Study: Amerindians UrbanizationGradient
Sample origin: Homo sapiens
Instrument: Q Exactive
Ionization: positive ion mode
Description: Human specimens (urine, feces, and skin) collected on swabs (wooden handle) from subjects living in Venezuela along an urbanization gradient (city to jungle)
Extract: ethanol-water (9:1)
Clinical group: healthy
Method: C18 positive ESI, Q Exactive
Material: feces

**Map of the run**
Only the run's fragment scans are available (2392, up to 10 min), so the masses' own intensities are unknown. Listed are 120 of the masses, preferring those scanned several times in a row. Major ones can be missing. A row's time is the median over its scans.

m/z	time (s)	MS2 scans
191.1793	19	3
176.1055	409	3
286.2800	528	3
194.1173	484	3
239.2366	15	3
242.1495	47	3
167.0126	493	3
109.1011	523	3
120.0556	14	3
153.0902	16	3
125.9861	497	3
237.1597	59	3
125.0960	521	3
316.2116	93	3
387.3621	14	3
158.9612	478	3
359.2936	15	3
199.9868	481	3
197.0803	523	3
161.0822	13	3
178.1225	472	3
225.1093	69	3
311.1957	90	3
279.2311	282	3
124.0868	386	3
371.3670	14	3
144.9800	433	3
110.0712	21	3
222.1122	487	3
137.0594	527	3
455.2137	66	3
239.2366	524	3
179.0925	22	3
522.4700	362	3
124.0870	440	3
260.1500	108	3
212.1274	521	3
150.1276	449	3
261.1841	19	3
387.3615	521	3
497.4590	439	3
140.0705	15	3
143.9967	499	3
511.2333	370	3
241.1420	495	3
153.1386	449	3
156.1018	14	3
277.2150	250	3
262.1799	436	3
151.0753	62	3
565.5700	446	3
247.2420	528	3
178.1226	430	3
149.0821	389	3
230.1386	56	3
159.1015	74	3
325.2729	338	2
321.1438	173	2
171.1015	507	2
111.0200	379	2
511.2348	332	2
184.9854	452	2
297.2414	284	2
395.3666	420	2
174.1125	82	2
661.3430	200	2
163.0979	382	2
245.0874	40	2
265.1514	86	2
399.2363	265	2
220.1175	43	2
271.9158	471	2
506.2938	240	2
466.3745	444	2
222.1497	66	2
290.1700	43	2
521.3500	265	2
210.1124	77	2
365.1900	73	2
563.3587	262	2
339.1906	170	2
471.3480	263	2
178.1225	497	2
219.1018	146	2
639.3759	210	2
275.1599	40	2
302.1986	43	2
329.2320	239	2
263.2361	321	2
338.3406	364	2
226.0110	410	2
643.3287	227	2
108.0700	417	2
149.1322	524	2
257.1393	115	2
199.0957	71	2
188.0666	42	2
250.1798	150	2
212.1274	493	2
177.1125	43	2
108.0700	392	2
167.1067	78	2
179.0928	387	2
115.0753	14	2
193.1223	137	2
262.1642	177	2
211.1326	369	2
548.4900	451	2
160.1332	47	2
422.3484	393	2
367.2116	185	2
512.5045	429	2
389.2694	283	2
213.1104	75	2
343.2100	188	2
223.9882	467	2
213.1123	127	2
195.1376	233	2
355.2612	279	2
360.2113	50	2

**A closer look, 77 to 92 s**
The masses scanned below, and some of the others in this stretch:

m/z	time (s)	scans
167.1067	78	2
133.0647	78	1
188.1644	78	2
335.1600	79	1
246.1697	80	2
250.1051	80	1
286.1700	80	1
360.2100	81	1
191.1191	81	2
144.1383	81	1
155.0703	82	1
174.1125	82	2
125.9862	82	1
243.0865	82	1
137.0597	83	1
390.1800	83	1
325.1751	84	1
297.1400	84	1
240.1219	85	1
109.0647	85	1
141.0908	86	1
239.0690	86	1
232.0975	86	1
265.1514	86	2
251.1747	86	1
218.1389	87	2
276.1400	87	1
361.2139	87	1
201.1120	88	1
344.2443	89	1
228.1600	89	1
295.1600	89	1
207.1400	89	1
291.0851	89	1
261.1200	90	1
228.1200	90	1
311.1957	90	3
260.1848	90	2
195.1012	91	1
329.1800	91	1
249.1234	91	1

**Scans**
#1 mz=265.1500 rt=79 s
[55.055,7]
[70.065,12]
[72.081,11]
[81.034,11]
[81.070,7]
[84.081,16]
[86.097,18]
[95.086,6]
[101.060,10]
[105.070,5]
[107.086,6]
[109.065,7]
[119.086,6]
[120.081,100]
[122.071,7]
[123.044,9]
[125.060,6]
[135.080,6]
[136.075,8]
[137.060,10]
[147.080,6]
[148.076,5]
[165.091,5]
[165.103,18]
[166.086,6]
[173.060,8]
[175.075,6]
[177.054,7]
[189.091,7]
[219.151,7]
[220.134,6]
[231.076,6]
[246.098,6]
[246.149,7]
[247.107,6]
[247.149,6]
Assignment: By mass alone: 120.081 C8H10N+, 86.097 C5H12N+, 84.081 C5H10N+, 72.081 C4H10N+, 70.065 C4H8N+, 55.055 C4H7+. Formula: undetermined. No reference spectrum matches.

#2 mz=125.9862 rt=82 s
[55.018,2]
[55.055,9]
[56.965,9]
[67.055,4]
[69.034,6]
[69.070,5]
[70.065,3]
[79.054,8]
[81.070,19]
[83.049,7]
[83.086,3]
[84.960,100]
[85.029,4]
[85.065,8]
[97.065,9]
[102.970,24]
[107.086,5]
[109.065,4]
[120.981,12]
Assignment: Reads as calcium adduct ion (CaC3H4NO2+).

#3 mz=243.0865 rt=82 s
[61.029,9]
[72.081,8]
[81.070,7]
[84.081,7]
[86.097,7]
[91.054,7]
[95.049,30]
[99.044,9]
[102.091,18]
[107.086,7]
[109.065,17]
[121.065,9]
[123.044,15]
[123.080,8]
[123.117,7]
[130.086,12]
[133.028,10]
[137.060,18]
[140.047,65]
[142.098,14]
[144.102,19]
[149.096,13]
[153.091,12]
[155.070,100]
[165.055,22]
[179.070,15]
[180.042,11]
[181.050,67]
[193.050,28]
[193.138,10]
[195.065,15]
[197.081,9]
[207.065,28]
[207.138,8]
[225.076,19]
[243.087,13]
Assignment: [M+H]+ of C11H14O6; best candidate, uncertain: 2,3-dihydroxy-1-(4-hydroxy-3,5-dimethoxyphenyl)propan-1-one, COc1cc(C(=O)C(O)CO)cc(OC)c1O.
Chance of each structure for C11H14O6 [M+H]+: 2,3-dihydroxy-1-(4-hydroxy-3,5-dimethoxyphenyl)propan-1-one, COc1cc(C(=O)C(O)CO)cc(OC)c1O 58%; methyl 2-hydroxy-2-(4-hydroxy-3,5-dimethoxyphenyl)acetate, COC(=O)C(O)c1cc(OC)c(O)c(OC)c1 3%; none of these 39%
Assigned peaks: 61.029: C2H5O2+ (C9H10O4 lost); 81.070: C6H9+ (C5H6O6 lost); 91.054: C7H7+ (C4H8O6 lost); 95.049: C6H7O+ (C5H8O5 lost); 99.044: C5H7O2+ (C6H8O4 lost); 107.086: C8H11+ (C3H4O6 lost); 109.065: C7H9O+ (C4H6O5 lost); 121.065: C8H9O+ (C3H6O5 lost); 123.044: C7H7O2+ (C4H8O4 lost); 123.080: C8H11O+ (C3H4O5 lost); 133.028: C8H5O2+; 137.060: C8H9O2+ (C3H6O4 lost); 140.047: C7H8O3+•; 153.091: C9H13O2+ (C2H2O4 lost); 155.070: C8H11O3+ (C3H4O3 lost); 165.055: C9H9O3+ (C2H6O3 lost); 179.070: C10H11O3+ (CH2O2 + H2O lost); 180.042: C9H8O4+•; 181.050: C9H9O4+ (C2H6O2 lost); 193.050: C10H9O4+; 195.065: C10H11O4+ (CH4O2 lost); 197.081: C10H13O4+ (CH2O2 lost); 207.065: C11H11O4+ (2 H2O lost); 225.076: C11H13O5+ (H2O lost); 243.087: precursor

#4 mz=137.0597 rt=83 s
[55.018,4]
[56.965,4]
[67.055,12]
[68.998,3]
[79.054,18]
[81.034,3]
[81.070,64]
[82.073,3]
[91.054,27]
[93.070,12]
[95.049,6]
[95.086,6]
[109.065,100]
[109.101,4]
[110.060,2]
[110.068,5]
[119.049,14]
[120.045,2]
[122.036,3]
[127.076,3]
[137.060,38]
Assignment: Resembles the [M+H]+ spectrum of 4-Methylcatechol (Cc1ccc(O)c(O)c1, m/z 125.0597); the precursor differs by +C. Formula C8H8O2, [M+H]+. The formula is firmer than the structure.
Assigned peaks: 55.018: C3H3O+ (C5H6O lost); 67.055: C5H7+ (C3H2O2 lost); 68.998: C3HO2+ (C5H8 lost); 79.054: C6H7+ (C2H2O2 lost); 81.034: C5H5O+ (C3H4O lost); 81.070: C6H9+ (C2O2 lost); 91.054: C7H7+ (CH2O2 lost); 93.070: C7H9+ (CO2 lost); 95.049: C6H7O+ (C2H2O lost); 109.065: C7H9O+ (CO lost); 119.049: C8H7O+ (H2O lost); 137.060: precursor

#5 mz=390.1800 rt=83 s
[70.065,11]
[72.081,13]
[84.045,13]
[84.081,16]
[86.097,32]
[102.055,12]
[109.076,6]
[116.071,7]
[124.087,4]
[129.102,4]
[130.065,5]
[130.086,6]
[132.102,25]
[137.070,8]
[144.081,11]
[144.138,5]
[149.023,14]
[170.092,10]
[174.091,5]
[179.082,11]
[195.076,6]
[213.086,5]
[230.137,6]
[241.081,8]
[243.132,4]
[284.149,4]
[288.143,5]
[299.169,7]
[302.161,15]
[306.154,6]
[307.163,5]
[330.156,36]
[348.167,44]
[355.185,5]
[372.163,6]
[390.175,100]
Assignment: By mass alone: 144.081 C10H10N+, 130.065 C9H8N+, 116.071 C5H10NO2+, 109.076 C6H9N2+, 102.055 C4H8NO2+, 86.097 C5H12N+, 84.081 C5H10N+, 84.045 C4H6NO+, 72.081 C4H10N+, 70.065 C4H8N+. Formula: undetermined. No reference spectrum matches.

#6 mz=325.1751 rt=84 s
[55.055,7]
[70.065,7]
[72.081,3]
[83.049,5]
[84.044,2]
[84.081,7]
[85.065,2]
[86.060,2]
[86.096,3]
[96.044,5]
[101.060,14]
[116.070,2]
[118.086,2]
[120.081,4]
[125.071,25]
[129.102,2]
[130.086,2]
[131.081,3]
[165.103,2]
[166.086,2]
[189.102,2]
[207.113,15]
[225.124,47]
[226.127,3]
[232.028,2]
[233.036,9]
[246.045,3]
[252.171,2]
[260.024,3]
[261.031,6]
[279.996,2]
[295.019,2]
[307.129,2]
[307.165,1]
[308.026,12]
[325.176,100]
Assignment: Likely formula C16H24N2O5 ([M+H]+, ion C16H25N2O5+). A better scan would help confirm this.
Assigned peaks: 55.055: C4H7+; 70.065: C4H8N+; 72.081: C4H10N+; 83.049: C5H7O+; 84.081: C5H10N+; 86.060: C4H8NO+; 86.096: C5H12N+; 96.044: C5H6NO+; 101.060: C5H9O2+; 116.070: C5H10NO2+; 118.086: C5H12NO2+; 120.081: C8H10N+; 125.071: C6H9N2O+; 131.081: C5H11N2O2+ (C11H14O3 lost); 165.103: C9H13N2O+ (C7H12O4 lost); 166.086: C9H12NO2+ (C7H13NO3 lost); 207.113: C11H15N2O2+ (C5H10O3 lost); 225.124: C11H17N2O3+ (C5H8O2 lost); 325.176: precursor

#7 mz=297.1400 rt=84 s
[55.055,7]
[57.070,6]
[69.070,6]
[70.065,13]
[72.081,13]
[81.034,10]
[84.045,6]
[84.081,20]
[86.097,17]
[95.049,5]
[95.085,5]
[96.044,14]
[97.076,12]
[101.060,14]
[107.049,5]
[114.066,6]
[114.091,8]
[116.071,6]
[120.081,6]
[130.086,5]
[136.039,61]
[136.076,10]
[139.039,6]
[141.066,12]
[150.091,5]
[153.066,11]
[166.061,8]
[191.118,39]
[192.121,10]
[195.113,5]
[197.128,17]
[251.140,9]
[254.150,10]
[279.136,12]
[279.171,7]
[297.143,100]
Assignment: By mass alone: 141.066 C6H9N2O2+, 120.081 C8H10N+, 116.071 C5H10NO2+, 97.076 C5H9N2+, 95.085 C7H11+, 86.097 C5H12N+, 84.081 C5H10N+, 84.045 C4H6NO+, 72.081 C4H10N+, 70.065 C4H8N+, 69.070 C5H9+, 57.070 C4H9+, 55.055 C4H7+. Formula: undetermined. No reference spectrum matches.

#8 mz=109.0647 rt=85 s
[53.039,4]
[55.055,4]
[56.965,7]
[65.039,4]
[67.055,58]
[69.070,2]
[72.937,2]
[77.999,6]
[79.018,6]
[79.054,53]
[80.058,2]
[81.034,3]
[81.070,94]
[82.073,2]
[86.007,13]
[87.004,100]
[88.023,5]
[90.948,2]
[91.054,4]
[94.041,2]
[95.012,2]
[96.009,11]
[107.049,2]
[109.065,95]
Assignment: Composition C7H9O+; not identified further.
Assigned peaks: 53.039: C4H5+ (C3H4O lost); 55.055: C4H7+ (C3H2O lost); 65.039: C5H5+ (C2H4O lost); 67.055: C5H7+ (C2H2O lost); 79.018: C5H3O+ (C2H6 lost); 79.054: C6H7+ (CH2O lost); 81.070: C6H9+ (CO lost); 91.054: C7H7+ (H2O lost); 109.065: precursor

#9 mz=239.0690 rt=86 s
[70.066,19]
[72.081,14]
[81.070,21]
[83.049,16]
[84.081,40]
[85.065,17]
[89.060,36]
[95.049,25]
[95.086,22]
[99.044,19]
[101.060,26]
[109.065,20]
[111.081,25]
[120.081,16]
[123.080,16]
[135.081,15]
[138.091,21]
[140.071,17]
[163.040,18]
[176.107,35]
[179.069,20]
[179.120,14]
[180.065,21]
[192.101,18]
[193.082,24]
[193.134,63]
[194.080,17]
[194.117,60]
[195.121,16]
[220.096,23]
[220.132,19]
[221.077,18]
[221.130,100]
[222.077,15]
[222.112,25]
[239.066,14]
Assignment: By mass alone: 120.081 C8H10N+, 95.086 C7H11+, 89.060 C4H9O2+, 84.081 C5H10N+, 81.070 C6H9+, 72.081 C4H10N+, 70.066 C4H8N+. Formula: undetermined. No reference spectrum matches.

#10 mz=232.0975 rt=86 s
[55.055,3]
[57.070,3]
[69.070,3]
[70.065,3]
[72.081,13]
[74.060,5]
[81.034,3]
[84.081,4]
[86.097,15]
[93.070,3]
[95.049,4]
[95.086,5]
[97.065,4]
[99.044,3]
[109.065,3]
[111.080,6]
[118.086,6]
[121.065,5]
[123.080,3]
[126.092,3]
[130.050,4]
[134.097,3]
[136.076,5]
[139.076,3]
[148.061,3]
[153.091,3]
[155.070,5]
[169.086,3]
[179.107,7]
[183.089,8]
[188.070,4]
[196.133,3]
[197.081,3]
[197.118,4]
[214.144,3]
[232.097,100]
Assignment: Tentative composition C13H14NO3+. A better scan would help confirm this.
Chance of each structure for C13H13NO3 [M+H]+: 2-(1,3,4,9-tetrahydropyrano[3,4-b]indol-1-yl)acetic acid, O=C(O)CC1OCCc2c1[nH]c1ccccc21 17%; 5-(1H-indol-3-yl)-2-oxopentanoic acid, O=C(O)C(=O)CCCc1c[nH]c2ccccc12 3%; none of these 80%
Assigned peaks: 55.055: C4H7+ (C9H7NO3 lost); 57.070: C4H9+ (C9H5NO3 lost); 69.070: C5H9+ (C8H5NO3 lost); 70.065: C4H8N+ (C9H6O3 lost); 74.060: C3H8NO+ (C10H6O2 lost); 81.034: C5H5O+ (C8H9NO2 lost); 84.081: C5H10N+ (C8H4O3 lost); 93.070: C7H9+ (C6H5NO3 lost); 95.049: C6H7O+ (C7H7NO2 lost); 95.086: C7H11+ (C6H3NO3 lost); 97.065: C6H9O+ (C7H5NO2 lost); 99.044: C5H7O2+ (C8H7NO lost); 109.065: C7H9O+ (C6H5NO2 lost); 111.080: C7H11O+ (C6H3NO2 lost); 121.065: C8H9O+ (C5H5NO2 lost); 123.080: C8H11O+ (C5H3NO2 lost); 130.050: C5H8NO3+ (C8H6 lost); 134.097: C9H12N+ (C4H2O3 lost); 136.076: C8H10NO+ (C5H4O2 lost); 139.076: C8H11O2+ (C5H3NO lost); 155.070: C8H11O3+ (C5H3N lost); 188.070: C11H10NO2+ (C2H4O lost); 232.097: precursor

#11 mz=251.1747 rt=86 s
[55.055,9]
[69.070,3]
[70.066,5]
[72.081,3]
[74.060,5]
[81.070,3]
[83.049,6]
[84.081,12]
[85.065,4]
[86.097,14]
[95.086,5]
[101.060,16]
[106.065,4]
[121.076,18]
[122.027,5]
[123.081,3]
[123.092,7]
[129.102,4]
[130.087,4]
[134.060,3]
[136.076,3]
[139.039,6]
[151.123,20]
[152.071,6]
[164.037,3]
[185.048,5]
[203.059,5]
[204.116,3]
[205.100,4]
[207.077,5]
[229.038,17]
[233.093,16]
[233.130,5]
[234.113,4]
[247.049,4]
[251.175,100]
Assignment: Tentative composition C14H23N2O2+.
Assigned peaks: 55.055: C4H7+ (C10H16N2O2 lost); 69.070: C5H9+ (C9H14N2O2 lost); 70.066: C4H8N+ (C10H15NO2 lost); 72.081: C4H10N+ (C10H13NO2 lost); 74.060: C3H8NO+ (C11H15NO lost); 81.070: C6H9+ (C8H14N2O2 lost); 83.049: C5H7O+ (C9H16N2O lost); 84.081: C5H10N+ (C9H13NO2 lost); 85.065: C5H9O+ (C9H14N2O lost); 86.097: C5H12N+ (C9H11NO2 lost); 95.086: C7H11+ (C7H12N2O2 lost); 101.060: C5H9O2+ (C9H14N2 lost); 106.065: C7H8N+ (C7H15NO2 lost); 121.076: C7H9N2+ (C7H14O2 lost); 123.092: C7H11N2+ (C7H12O2 lost); 129.102: C6H13N2O+ (C8H10O lost); 130.087: C6H12NO2+ (C8H11N lost); 134.060: C8H8NO+ (C6H15NO lost); 136.076: C8H10NO+ (C6H13NO lost); 151.123: C9H15N2+ (C5H8O2 lost); 152.071: C8H10NO2+ (C6H13N lost); 204.116: C13H16O2+•; 251.175: precursor

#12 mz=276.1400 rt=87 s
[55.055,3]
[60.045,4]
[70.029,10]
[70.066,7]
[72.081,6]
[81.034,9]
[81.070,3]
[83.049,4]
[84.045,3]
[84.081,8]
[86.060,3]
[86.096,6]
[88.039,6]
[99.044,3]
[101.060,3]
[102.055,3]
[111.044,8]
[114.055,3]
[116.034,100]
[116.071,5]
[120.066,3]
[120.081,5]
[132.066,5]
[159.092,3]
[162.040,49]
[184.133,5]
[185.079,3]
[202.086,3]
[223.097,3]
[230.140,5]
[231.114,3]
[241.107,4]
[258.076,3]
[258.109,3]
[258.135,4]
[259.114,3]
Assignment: By mass alone: 86.096 C5H12N+, 84.081 C5H10N+, 72.081 C4H10N+, 70.066 C4H8N+, 70.029 C3H4NO+. Formula: undetermined. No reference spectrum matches.

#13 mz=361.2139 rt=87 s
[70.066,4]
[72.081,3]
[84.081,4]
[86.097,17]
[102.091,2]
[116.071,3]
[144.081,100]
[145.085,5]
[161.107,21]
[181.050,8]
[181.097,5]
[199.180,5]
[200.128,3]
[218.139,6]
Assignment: Likely formula C20H28N2O4 ([M+H]+, ion C20H29N2O4+).
Chance of each structure for C20H28N2O4 [M+H]+: O=C(CCCCCCCC(O)C(=O)O)NCCc1c[nH]c2ccccc12 (in silico) 14%; O=C(O)CCCCCCC(O)CC(=O)NCCc1c[nH]c2ccccc12 (in silico) 5%; none of these 81%
Assigned peaks: 86.097: C5H12N+; 144.081: C10H10N+; 161.107: C10H13N2+; 181.050: C9H9O4+ (C11H20N2 lost); 181.097: C9H13N2O2+ (C11H16O2 lost); 199.180: C11H23N2O+ (C9H6O3 lost); 218.139: C10H20NO4+ (C10H9N lost)

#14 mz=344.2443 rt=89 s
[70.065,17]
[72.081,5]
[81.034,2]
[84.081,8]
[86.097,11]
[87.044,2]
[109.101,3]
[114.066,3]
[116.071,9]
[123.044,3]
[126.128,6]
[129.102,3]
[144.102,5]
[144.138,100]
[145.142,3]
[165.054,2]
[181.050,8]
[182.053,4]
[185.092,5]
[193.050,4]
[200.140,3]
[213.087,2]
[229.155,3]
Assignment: Tentative composition C18H34NO5+. This spectrum alone may not be enough to confirm it.
Assigned peaks: 181.050: C9H9O4+

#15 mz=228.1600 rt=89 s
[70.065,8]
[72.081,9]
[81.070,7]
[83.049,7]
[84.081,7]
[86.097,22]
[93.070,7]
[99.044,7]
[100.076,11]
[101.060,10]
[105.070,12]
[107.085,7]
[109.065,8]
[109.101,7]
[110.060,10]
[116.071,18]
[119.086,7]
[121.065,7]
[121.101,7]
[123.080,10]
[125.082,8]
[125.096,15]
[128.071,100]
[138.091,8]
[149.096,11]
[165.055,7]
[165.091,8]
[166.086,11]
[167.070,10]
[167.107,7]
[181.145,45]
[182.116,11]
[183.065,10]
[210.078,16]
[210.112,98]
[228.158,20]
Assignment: Tentative composition C12H22NO3+.
Assigned peaks: 70.065: C4H8N+ (C8H14O3 lost); 72.081: C4H10N+ (C8H12O3 lost); 81.070: C6H9+ (C6H13NO3 lost); 83.049: C5H7O+ (C7H15NO2 lost); 84.081: C5H10N+ (C7H12O3 lost); 86.097: C5H12N+ (C7H10O3 lost); 93.070: C7H9+ (C5H13NO3 lost); 99.044: C5H7O2+ (C7H15NO lost); 100.076: C5H10NO+ (C7H12O2 lost); 101.060: C5H9O2+ (C7H13NO lost); 105.070: C8H9+; 107.085: C8H11+ (C4H11NO3 lost); 109.065: C7H9O+ (C5H13NO2 lost); 109.101: C8H13+ (C4H9NO3 lost); 110.060: C6H8NO+ (C6H14O2 lost); 116.071: C5H10NO2+ (C7H12O lost); 119.086: C9H11+; 121.065: C8H9O+; 123.080: C8H11O+ (C4H11NO2 lost); 128.071: C6H10NO2+ (C6H12O lost); 138.091: C8H12NO+ (C4H10O2 lost); 149.096: C10H13O+; 165.091: C10H13O2+; 166.086: C9H12NO2+; 167.107: C10H15O2+ (C2H7NO lost); 228.158: precursor

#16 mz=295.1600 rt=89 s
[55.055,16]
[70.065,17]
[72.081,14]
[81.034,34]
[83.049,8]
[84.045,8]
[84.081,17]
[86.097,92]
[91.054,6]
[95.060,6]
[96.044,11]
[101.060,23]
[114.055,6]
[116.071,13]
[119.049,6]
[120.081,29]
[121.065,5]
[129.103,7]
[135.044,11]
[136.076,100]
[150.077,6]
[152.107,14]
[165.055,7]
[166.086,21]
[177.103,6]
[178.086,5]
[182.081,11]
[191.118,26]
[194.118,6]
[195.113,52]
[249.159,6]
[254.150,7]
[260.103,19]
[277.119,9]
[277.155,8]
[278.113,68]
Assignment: By mass alone: 129.103 C6H13N2O+, 120.081 C8H10N+, 116.071 C5H10NO2+, 114.055 C5H8NO2+, 95.060 C5H7N2+, 91.054 C7H7+, 86.097 C5H12N+, 84.081 C5H10N+, 84.045 C4H6NO+, 72.081 C4H10N+, 70.065 C4H8N+, 55.055 C4H7+. Formula: undetermined. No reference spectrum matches.

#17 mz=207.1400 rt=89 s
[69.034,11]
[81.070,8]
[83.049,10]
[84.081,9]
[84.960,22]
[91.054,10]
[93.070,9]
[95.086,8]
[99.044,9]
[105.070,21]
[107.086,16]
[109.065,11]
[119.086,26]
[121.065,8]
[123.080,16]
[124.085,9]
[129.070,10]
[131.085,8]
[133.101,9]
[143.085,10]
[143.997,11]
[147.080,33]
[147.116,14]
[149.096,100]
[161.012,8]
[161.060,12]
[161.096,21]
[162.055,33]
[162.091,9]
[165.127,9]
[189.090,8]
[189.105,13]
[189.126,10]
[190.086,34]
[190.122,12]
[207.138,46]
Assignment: By mass alone: 119.086 C9H11+, 107.086 C8H11+, 105.070 C8H9+, 95.086 C7H11+, 93.070 C7H9+, 81.070 C6H9+. Formula: undetermined. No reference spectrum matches.

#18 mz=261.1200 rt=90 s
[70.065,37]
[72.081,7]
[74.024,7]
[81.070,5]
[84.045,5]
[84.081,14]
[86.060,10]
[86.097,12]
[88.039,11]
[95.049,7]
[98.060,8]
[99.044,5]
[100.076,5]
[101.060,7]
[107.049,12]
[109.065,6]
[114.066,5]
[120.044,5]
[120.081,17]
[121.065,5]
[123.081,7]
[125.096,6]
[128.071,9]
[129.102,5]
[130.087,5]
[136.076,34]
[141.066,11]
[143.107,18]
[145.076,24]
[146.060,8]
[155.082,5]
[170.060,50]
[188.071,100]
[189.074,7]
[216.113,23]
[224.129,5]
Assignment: By mass alone: 120.081 C8H10N+, 88.039 C3H6NO2+, 86.097 C5H12N+, 86.060 C4H8NO+, 84.081 C5H10N+, 84.045 C4H6NO+, 81.070 C6H9+, 74.024 C2H4NO2+, 72.081 C4H10N+, 70.065 C4H8N+. Formula: undetermined. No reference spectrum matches.

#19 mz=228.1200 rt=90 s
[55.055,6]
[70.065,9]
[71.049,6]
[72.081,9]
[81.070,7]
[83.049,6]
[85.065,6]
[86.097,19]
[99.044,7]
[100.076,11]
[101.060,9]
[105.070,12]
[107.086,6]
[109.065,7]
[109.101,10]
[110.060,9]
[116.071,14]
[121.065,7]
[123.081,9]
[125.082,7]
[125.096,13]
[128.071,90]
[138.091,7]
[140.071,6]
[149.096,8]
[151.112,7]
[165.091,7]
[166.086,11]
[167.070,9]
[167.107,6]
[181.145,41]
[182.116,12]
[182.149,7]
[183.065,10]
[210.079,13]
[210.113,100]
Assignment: By mass alone: 116.071 C5H10NO2+, 86.097 C5H12N+, 72.081 C4H10N+, 70.065 C4H8N+, 55.055 C4H7+. Formula: undetermined. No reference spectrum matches.

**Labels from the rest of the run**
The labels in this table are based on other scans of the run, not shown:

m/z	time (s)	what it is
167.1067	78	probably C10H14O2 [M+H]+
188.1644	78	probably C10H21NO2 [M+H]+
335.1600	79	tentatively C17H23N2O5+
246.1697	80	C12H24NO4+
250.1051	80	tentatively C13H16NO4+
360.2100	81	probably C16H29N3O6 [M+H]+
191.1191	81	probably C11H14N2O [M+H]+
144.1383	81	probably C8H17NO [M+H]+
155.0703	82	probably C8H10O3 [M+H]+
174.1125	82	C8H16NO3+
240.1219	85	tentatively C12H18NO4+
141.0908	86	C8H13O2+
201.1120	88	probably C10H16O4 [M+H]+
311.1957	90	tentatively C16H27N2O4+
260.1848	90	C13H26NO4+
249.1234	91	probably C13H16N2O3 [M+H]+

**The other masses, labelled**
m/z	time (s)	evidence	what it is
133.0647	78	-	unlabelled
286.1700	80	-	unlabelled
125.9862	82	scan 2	probably a calcium adduct ion
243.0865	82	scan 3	tentatively 2,3-dihydroxy-1-(4-hydroxy-3,5-dimethoxyphenyl)propan-1-one, C11H14O6 [M+H]+
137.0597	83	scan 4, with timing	probably [M+H-H2O]+ of the molecule that gives 155.0703 (C8H10O3)
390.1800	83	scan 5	unlabelled
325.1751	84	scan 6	probably C16H24N2O5 [M+H]+
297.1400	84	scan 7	unlabelled
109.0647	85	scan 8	C7H9O+
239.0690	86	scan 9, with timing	probably [M+K]+ of the molecule that gives 201.1120 (C10H16O4)
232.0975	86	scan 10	tentatively C13H14NO3+
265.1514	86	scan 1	unlabelled
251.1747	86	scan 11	tentatively C14H23N2O2+
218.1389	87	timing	probably [M+NH4]+ of the molecule that gives 201.1120 (C10H16O4)
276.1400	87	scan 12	unlabelled
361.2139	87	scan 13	probably C20H28N2O4 [M+H]+
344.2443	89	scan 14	tentatively C18H34NO5+
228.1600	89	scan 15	tentatively C12H22NO3+
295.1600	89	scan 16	unlabelled
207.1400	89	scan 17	unlabelled
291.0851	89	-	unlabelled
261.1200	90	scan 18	unlabelled
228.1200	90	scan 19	unlabelled
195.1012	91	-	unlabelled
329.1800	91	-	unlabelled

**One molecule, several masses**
- At 82 s, 2 masses probably come from one molecule, C8H10O3: 155.0703 [M+H]+ and 137.0597 [M+H-H2O]+.
- At 88 s, 3 masses probably come from one molecule, C10H16O4: 201.1120 [M+H]+, 218.1389 [M+NH4]+ and 239.0690 [M+K]+.